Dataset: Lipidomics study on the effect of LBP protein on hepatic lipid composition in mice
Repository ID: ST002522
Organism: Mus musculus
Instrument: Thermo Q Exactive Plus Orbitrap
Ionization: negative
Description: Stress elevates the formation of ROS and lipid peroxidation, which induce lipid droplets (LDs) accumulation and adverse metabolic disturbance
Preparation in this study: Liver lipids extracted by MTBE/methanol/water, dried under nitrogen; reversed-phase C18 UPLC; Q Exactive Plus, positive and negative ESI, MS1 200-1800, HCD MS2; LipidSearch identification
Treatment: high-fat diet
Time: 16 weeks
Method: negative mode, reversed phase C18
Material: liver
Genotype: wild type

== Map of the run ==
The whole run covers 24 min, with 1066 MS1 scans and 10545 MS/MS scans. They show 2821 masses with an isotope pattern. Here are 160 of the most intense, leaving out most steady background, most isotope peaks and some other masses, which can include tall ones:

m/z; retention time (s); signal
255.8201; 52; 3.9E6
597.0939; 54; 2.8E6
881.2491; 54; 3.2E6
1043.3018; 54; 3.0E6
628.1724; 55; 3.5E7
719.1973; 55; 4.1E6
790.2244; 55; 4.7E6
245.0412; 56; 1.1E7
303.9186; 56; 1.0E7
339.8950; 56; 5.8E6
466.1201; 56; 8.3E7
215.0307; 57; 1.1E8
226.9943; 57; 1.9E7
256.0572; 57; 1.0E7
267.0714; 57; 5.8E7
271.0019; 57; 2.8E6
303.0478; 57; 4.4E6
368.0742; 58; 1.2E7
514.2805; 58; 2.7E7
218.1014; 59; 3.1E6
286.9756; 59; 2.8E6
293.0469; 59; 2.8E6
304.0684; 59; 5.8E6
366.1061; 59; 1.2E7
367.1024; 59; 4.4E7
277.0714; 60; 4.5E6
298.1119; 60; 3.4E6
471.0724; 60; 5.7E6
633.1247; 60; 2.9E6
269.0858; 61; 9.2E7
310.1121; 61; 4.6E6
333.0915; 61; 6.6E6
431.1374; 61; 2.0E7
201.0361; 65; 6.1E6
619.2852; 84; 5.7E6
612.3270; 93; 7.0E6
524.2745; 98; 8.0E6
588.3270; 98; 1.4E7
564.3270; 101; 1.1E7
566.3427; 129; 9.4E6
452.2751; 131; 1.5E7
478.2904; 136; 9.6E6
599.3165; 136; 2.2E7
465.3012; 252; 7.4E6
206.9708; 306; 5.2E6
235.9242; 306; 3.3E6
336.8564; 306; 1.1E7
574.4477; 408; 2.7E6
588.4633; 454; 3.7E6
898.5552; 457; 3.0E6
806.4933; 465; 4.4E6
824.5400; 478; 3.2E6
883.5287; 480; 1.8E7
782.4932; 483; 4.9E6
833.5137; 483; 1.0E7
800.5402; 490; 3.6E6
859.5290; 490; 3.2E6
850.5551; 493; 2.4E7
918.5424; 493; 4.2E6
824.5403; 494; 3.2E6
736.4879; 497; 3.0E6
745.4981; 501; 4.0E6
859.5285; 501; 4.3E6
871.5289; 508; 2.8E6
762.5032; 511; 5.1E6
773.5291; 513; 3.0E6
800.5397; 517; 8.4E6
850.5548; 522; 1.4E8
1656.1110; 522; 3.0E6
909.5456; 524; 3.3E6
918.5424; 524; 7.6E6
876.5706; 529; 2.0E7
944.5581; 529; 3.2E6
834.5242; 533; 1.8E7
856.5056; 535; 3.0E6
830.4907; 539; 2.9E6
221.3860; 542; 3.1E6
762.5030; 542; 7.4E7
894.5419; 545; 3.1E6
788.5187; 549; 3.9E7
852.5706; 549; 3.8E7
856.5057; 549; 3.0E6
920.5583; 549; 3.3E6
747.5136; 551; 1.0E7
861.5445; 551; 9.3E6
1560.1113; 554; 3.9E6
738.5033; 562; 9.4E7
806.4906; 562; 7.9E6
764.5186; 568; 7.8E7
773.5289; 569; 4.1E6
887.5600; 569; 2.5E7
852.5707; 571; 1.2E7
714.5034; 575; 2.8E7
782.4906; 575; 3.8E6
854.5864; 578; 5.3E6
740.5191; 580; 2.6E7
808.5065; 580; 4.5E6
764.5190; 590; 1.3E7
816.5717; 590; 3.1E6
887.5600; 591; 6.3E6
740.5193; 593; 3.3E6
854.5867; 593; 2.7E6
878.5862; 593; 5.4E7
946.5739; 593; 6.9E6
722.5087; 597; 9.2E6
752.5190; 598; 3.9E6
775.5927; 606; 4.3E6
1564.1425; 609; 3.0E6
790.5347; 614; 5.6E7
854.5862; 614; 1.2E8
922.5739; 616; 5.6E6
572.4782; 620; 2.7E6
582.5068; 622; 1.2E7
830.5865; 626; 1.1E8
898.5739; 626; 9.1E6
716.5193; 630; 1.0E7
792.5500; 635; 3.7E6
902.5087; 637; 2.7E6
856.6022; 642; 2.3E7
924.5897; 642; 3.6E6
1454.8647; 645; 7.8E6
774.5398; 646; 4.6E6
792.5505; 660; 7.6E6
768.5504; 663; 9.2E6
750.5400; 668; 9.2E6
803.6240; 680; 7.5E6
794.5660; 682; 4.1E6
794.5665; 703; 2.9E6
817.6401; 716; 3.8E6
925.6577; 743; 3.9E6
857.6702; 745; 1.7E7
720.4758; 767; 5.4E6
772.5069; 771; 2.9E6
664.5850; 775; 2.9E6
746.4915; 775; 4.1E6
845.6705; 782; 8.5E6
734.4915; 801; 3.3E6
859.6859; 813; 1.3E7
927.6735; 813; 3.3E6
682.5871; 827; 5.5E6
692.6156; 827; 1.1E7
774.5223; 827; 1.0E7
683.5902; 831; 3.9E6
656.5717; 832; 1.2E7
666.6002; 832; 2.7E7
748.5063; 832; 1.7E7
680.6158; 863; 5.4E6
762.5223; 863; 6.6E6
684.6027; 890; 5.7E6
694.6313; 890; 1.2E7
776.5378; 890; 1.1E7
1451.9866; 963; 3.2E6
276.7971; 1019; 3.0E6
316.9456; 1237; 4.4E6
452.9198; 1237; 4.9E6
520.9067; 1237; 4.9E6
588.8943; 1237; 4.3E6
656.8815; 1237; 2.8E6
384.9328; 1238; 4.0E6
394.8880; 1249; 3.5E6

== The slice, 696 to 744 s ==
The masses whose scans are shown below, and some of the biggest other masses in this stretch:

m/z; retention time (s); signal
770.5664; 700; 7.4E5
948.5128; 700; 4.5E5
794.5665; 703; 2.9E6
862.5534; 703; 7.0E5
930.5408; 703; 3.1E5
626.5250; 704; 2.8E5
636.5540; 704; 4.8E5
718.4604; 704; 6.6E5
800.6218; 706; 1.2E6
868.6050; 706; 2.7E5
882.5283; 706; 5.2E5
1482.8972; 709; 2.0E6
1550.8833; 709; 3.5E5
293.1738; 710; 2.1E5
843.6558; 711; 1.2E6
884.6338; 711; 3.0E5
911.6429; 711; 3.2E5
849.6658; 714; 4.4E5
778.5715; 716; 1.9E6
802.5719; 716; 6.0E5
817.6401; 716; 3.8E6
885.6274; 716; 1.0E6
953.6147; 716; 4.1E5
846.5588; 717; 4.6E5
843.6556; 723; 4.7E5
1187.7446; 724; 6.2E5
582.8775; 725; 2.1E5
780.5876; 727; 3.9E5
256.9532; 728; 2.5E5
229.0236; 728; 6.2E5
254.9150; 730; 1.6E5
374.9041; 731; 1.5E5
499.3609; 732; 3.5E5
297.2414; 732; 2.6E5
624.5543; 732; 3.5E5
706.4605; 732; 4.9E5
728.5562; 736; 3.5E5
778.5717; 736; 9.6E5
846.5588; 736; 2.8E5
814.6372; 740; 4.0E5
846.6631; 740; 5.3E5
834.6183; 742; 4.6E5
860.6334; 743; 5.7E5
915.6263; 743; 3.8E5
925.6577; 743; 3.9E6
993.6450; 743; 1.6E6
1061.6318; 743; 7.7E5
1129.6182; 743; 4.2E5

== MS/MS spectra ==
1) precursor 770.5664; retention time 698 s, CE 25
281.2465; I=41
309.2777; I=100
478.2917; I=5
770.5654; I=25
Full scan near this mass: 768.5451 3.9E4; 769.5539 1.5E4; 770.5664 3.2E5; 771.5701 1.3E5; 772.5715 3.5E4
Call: [M-H]- of PE 18:1_20:1, C43H82NO8P (rule-based lipid annotation).
Assigned peaks:
  770.5654 = precursor
  478.2917 = C23H45NO7P-
  309.2777 = C20H37O2-
  281.2465 = C18H33O2-

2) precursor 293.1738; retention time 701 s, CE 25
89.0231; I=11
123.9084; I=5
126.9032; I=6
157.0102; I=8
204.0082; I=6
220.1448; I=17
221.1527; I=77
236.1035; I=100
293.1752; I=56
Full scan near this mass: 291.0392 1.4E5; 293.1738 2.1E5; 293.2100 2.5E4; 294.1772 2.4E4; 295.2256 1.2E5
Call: Likely formula C17H26O4 ([M-H]-, ion C17H25O4-).
Assigned peaks:
  293.1752 = precursor
  236.1035 = C13H16O4-•
  221.1527 = C14H21O2- (C3H4O2 lost)
  220.1448 = C14H20O2-•
  89.0231 = C3H5O3-
Ranked candidates for C17H26O4 [M-H]-:
  0.36 CC(C)(C)C1=CC(O)(CCC(=O)O)C=C(C(C)(C)C)C1=O
  0.04 CCOC(=O)C1=CC(O)(C(C)(C)C)C(=O)C(C(C)(C)C)=C1
  0.04 (3,5-ditert-butyl-4-hydroxyphenyl) 3-hydroxypropanoate, CC(C)(C)c1cc(OC(=O)CCO)cc(C(C)(C)C)c1O
  0.56 none of these

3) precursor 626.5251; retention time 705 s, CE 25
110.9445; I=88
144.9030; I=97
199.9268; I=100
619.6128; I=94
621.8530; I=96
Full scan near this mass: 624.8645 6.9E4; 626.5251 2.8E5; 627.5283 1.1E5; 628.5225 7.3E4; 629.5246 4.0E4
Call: Reads as inorganic or metal-containing ion.

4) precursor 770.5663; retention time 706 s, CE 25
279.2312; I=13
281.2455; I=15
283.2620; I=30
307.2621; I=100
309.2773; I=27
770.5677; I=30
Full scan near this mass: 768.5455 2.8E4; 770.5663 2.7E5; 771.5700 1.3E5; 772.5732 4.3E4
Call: Level 3: PE 38:2 | C43H82NO8P | [M-H]-.
Assigned peaks:
  770.5677 = precursor
  309.2773 = C20H37O2-
  307.2621 = C20H35O2-
  283.2620 = C18H35O2-
  281.2455 = C18H33O2-
  279.2312 = C18H31O2-

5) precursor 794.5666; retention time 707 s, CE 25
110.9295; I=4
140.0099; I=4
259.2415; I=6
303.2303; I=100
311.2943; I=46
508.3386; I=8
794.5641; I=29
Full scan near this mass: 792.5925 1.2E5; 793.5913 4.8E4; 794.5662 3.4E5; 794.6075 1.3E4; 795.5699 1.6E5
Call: [M-H]- of PE 20:0_20:4, C45H82NO8P (rule-based lipid annotation).
Assigned peaks:
  794.5641 = precursor
  508.3386 = C25H51NO7P-
  303.2303 = C20H31O2-
  259.2415 = C19H31-
  140.0099 = C2H7NO4P-

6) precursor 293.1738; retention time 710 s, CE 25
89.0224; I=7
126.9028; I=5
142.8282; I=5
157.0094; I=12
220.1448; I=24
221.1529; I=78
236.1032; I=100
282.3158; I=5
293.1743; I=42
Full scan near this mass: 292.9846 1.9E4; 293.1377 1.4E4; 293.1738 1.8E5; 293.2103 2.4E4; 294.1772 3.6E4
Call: Likely formula C17H26O4 ([M-H]-, ion C17H25O4-).
Assigned peaks:
  293.1743 = precursor
  236.1032 = C13H16O4-•
  221.1529 = C14H21O2- (C3H4O2 lost)
  220.1448 = C14H20O2-•
Ranked candidates for C17H26O4 [M-H]-:
  0.36 CC(C)(C)C1=CC(O)(CCC(=O)O)C=C(C(C)(C)C)C1=O
  0.04 CCOC(=O)C1=CC(O)(C(C)(C)C)C(=O)C(C(C)(C)C)=C1
  0.04 (3,5-ditert-butyl-4-hydroxyphenyl) 3-hydroxypropanoate, CC(C)(C)c1cc(OC(=O)CCO)cc(C(C)(C)C)c1O
  0.56 none of these

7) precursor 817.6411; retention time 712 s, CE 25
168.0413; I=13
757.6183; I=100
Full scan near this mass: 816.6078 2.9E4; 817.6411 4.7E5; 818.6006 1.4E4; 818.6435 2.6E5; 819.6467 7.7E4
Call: [M+HCOO]- of SM 39:1;O2, C44H89N2O6P.
Assigned peaks:
  757.6183 = C43H86N2O6P- (C2H4O2 lost)
  168.0413 = C4H11NO4P-

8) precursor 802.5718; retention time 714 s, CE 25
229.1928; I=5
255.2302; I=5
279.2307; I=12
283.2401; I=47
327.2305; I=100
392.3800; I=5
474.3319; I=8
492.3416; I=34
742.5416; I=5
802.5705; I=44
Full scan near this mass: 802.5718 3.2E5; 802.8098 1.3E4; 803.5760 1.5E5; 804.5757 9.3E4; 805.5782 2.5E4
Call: Likely formula C47H82NO7P ([M-H]-, ion C47H81NO7P-). Class: Glycerophospholipids.
Assigned peaks:
  802.5705 = precursor
  492.3416 = C25H51NO6P-
  474.3319 = C25H49NO5P-
  327.2305 = C22H31O2-
  283.2401 = C21H31-
  279.2307 = C18H31O2-
  255.2302 = C16H31O2-

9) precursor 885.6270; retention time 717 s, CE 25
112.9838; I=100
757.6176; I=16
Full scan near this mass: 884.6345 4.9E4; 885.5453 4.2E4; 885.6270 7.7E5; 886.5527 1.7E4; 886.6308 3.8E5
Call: Elutes with scan 7, and together they fit one molecule, C44H89N2O6P, as [M+HCOO]- there and [M+HCOO+HCOONa]- here. The ion is then C46H91N2NaO10P-.
Assigned peaks:
  757.6176 = C43H86N2O6P-
  112.9838 = C2H2NaO4-

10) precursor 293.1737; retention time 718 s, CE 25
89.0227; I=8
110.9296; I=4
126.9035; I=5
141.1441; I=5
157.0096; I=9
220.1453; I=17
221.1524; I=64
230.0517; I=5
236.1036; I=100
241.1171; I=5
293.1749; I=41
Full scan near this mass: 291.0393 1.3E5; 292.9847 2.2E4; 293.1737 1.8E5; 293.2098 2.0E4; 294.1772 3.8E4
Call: Likely formula C17H26O4 ([M-H]-, ion C17H25O4-).
Assigned peaks:
  293.1749 = precursor
  236.1036 = C13H16O4-•
  221.1524 = C14H21O2- (C3H4O2 lost)
  220.1453 = C14H20O2-•
Ranked candidates for C17H26O4 [M-H]-:
  0.36 CC(C)(C)C1=CC(O)(CCC(=O)O)C=C(C(C)(C)C)C1=O
  0.04 CCOC(=O)C1=CC(O)(C(C)(C)C)C(=O)C(C(C)(C)C)=C1
  0.04 (3,5-ditert-butyl-4-hydroxyphenyl) 3-hydroxypropanoate, CC(C)(C)c1cc(OC(=O)CCO)cc(C(C)(C)C)c1O
  0.56 none of these

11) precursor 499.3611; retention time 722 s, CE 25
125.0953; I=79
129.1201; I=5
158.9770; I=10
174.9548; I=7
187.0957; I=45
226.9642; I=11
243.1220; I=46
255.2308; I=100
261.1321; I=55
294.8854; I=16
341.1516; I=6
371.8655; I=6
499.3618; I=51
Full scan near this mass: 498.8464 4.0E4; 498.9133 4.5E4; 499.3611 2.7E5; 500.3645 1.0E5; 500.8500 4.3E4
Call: Ion formula C28H51O7-; adduct and structure open. Class: Glycerolipids.
Assigned peaks:
  499.3618 = precursor
  261.1321 = C12H21O6-
  255.2308 = C16H31O2-
  243.1220 = C12H19O5-
  187.0957 = C9H15O4-
  125.0953 = C8H13O-

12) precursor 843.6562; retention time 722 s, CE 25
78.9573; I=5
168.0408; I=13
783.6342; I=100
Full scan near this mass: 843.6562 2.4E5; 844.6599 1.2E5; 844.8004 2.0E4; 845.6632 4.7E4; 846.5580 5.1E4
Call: Fragments are those of a sphingomyelin. Mass fits SM 41:2;O2, C46H91N2O6P, as [M+HCOO]-.
Assigned peaks:
  783.6342 = C45H88N2O6P- (C2H4O2 lost)
  168.0408 = C4H11NO4P-

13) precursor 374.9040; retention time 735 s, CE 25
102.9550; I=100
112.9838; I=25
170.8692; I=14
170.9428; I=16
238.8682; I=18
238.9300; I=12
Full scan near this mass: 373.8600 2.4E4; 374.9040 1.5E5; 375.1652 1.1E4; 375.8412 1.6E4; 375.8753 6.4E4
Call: Likely salt cluster ion: C5H5O10ClNa5-.

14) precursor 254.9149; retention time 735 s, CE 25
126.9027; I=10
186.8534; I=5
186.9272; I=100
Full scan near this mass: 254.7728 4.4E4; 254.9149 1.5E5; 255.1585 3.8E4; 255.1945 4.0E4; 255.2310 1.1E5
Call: Reads as inorganic or metal-containing ion. The spectrum may be mixed.

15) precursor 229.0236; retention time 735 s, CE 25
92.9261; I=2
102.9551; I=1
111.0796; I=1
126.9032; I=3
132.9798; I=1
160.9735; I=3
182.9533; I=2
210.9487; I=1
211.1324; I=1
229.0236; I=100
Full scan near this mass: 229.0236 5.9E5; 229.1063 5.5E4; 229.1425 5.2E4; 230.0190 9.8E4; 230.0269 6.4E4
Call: Reads as inorganic or metal-containing ion.

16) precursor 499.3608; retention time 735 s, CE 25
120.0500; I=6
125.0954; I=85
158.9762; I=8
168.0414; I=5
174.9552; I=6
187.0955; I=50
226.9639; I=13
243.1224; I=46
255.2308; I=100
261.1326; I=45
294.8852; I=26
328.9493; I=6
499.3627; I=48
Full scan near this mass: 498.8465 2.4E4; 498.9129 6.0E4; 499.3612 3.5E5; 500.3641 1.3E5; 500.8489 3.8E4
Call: Ion formula C28H51O7-; adduct and structure open.
Assigned peaks:
  499.3627 = precursor
  261.1326 = C12H21O6-
  255.2308 = C16H31O2-
  243.1224 = C12H19O5-
  187.0955 = C9H15O4-
  125.0954 = C8H13O-

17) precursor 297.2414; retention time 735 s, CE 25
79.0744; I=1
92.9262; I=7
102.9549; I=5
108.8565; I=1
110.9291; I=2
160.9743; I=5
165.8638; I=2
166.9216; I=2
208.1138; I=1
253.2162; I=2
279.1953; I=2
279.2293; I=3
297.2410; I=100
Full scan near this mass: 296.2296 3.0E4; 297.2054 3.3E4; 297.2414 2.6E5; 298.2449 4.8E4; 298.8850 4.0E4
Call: Best ion formula, uncertain: C18H33O3-.

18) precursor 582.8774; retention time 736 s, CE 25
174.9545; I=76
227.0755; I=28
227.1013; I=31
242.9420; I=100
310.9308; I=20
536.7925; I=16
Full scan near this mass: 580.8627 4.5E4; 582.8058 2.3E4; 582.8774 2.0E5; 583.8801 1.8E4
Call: Reads as inorganic or metal-containing ion. This scan alone may not settle the call.

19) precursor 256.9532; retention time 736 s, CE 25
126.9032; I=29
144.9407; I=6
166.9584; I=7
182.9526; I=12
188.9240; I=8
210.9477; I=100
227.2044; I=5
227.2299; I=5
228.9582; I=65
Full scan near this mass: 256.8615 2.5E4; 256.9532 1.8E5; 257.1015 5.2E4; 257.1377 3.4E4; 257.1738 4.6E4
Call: Reads as inorganic or metal-containing ion. The spectrum may be mixed.

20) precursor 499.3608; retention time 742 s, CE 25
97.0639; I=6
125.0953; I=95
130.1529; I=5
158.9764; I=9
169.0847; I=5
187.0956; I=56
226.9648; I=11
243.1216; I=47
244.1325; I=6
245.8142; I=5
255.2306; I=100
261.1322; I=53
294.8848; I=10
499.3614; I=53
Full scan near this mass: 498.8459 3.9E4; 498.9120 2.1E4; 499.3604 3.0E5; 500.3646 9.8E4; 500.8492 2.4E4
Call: Ion formula C28H51O7-; adduct and structure open.
Assigned peaks:
  499.3614 = precursor
  261.1322 = C12H21O6-
  255.2306 = C16H31O2-
  243.1216 = C12H19O5-
  187.0956 = C9H15O4-
  169.0847 = C9H13O3-
  125.0953 = C8H13O-

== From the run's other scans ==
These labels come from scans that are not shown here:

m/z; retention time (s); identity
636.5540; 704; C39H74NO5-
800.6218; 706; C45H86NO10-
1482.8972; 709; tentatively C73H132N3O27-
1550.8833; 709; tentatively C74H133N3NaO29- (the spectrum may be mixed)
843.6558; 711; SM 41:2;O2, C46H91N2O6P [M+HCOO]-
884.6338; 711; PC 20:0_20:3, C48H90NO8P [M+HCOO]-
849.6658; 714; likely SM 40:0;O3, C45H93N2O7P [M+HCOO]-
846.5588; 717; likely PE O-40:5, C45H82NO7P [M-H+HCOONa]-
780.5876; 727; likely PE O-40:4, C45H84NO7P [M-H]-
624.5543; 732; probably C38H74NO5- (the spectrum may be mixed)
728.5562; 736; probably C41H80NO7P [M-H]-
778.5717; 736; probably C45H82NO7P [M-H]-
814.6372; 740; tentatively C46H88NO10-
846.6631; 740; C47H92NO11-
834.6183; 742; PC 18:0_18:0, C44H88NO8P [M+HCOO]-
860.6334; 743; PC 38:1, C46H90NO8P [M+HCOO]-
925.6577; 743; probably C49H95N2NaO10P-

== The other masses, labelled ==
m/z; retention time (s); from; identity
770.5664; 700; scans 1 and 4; PE 18:1_20:1, C43H82NO8P [M-H]-
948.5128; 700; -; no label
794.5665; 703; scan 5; PE 20:0_20:4, C45H82NO8P [M-H]-
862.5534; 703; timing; probably [M-H+HCOONa]- of the molecule that gives 794.5665 (PE 20:0_20:4)
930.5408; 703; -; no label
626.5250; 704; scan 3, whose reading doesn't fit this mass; no label
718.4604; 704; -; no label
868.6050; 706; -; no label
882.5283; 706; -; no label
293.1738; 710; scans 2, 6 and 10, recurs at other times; probably C17H26O4 [M-H]- (perhaps background, or a peak's tail)
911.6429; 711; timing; probably [M+HCOO+HCOONa]- of the molecule that gives 843.6558 (SM 41:2;O2)
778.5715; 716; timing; probably [M-H]- of the molecule that gives 846.5588 (likely PE O-40:5)
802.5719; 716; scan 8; probably C47H82NO7P [M-H]-
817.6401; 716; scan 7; SM 39:1;O2, C44H89N2O6P [M+HCOO]-
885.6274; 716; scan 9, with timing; probably [M+HCOO+HCOONa]- of the molecule that gives 817.6401 (SM 39:1;O2)
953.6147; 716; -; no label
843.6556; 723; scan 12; SM 41:2;O2, C46H91N2O6P [M+HCOO]-
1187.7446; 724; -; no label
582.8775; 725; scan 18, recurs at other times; probably an inorganic or metal-containing ion (perhaps background, or a peak's tail)
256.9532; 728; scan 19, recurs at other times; probably an inorganic or metal-containing ion (perhaps background, or a peak's tail)
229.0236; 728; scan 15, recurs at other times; probably an inorganic or metal-containing ion (perhaps background, or a peak's tail)
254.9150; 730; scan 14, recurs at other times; probably an inorganic or metal-containing ion (perhaps background, or a peak's tail)
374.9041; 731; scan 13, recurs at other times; probably a salt cluster ion (perhaps background, or a peak's tail)
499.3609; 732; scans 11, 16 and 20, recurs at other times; C28H51O7- (perhaps background, or a peak's tail)
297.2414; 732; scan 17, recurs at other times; tentatively C18H33O3- (perhaps background, or a peak's tail)
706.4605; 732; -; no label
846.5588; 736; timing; probably [M-H+HCOONa]- of the molecule that gives 778.5717 (C45H82NO7P)
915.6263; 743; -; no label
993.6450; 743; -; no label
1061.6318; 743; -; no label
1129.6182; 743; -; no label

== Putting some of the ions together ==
- At 703 s, 2 masses probably come from one molecule, PE 20:0_20:4 (C45H82NO8P): 794.5665 [M-H]- and 862.5534 [M-H+HCOONa]-.
- At 711 s, 2 masses probably come from one molecule, SM 41:2;O2 (C46H91N2O6P): 843.6558 [M+HCOO]- and 911.6429 [M+HCOO+HCOONa]-.
- At 716 s, 2 masses probably come from one molecule, SM 39:1;O2 (C44H89N2O6P): 817.6401 [M+HCOO]- and 885.6274 [M+HCOO+HCOONa]-.
- At 717 s, 2 masses probably come from one molecule, likely PE O-40:5 (C45H82NO7P): 846.5588 [M-H+HCOONa]- and 778.5715 [M-H]-.
- At 736 s, 2 masses probably come from one molecule, C45H82NO7P: 778.5717 [M-H]- and 846.5588 [M-H+HCOONa]-.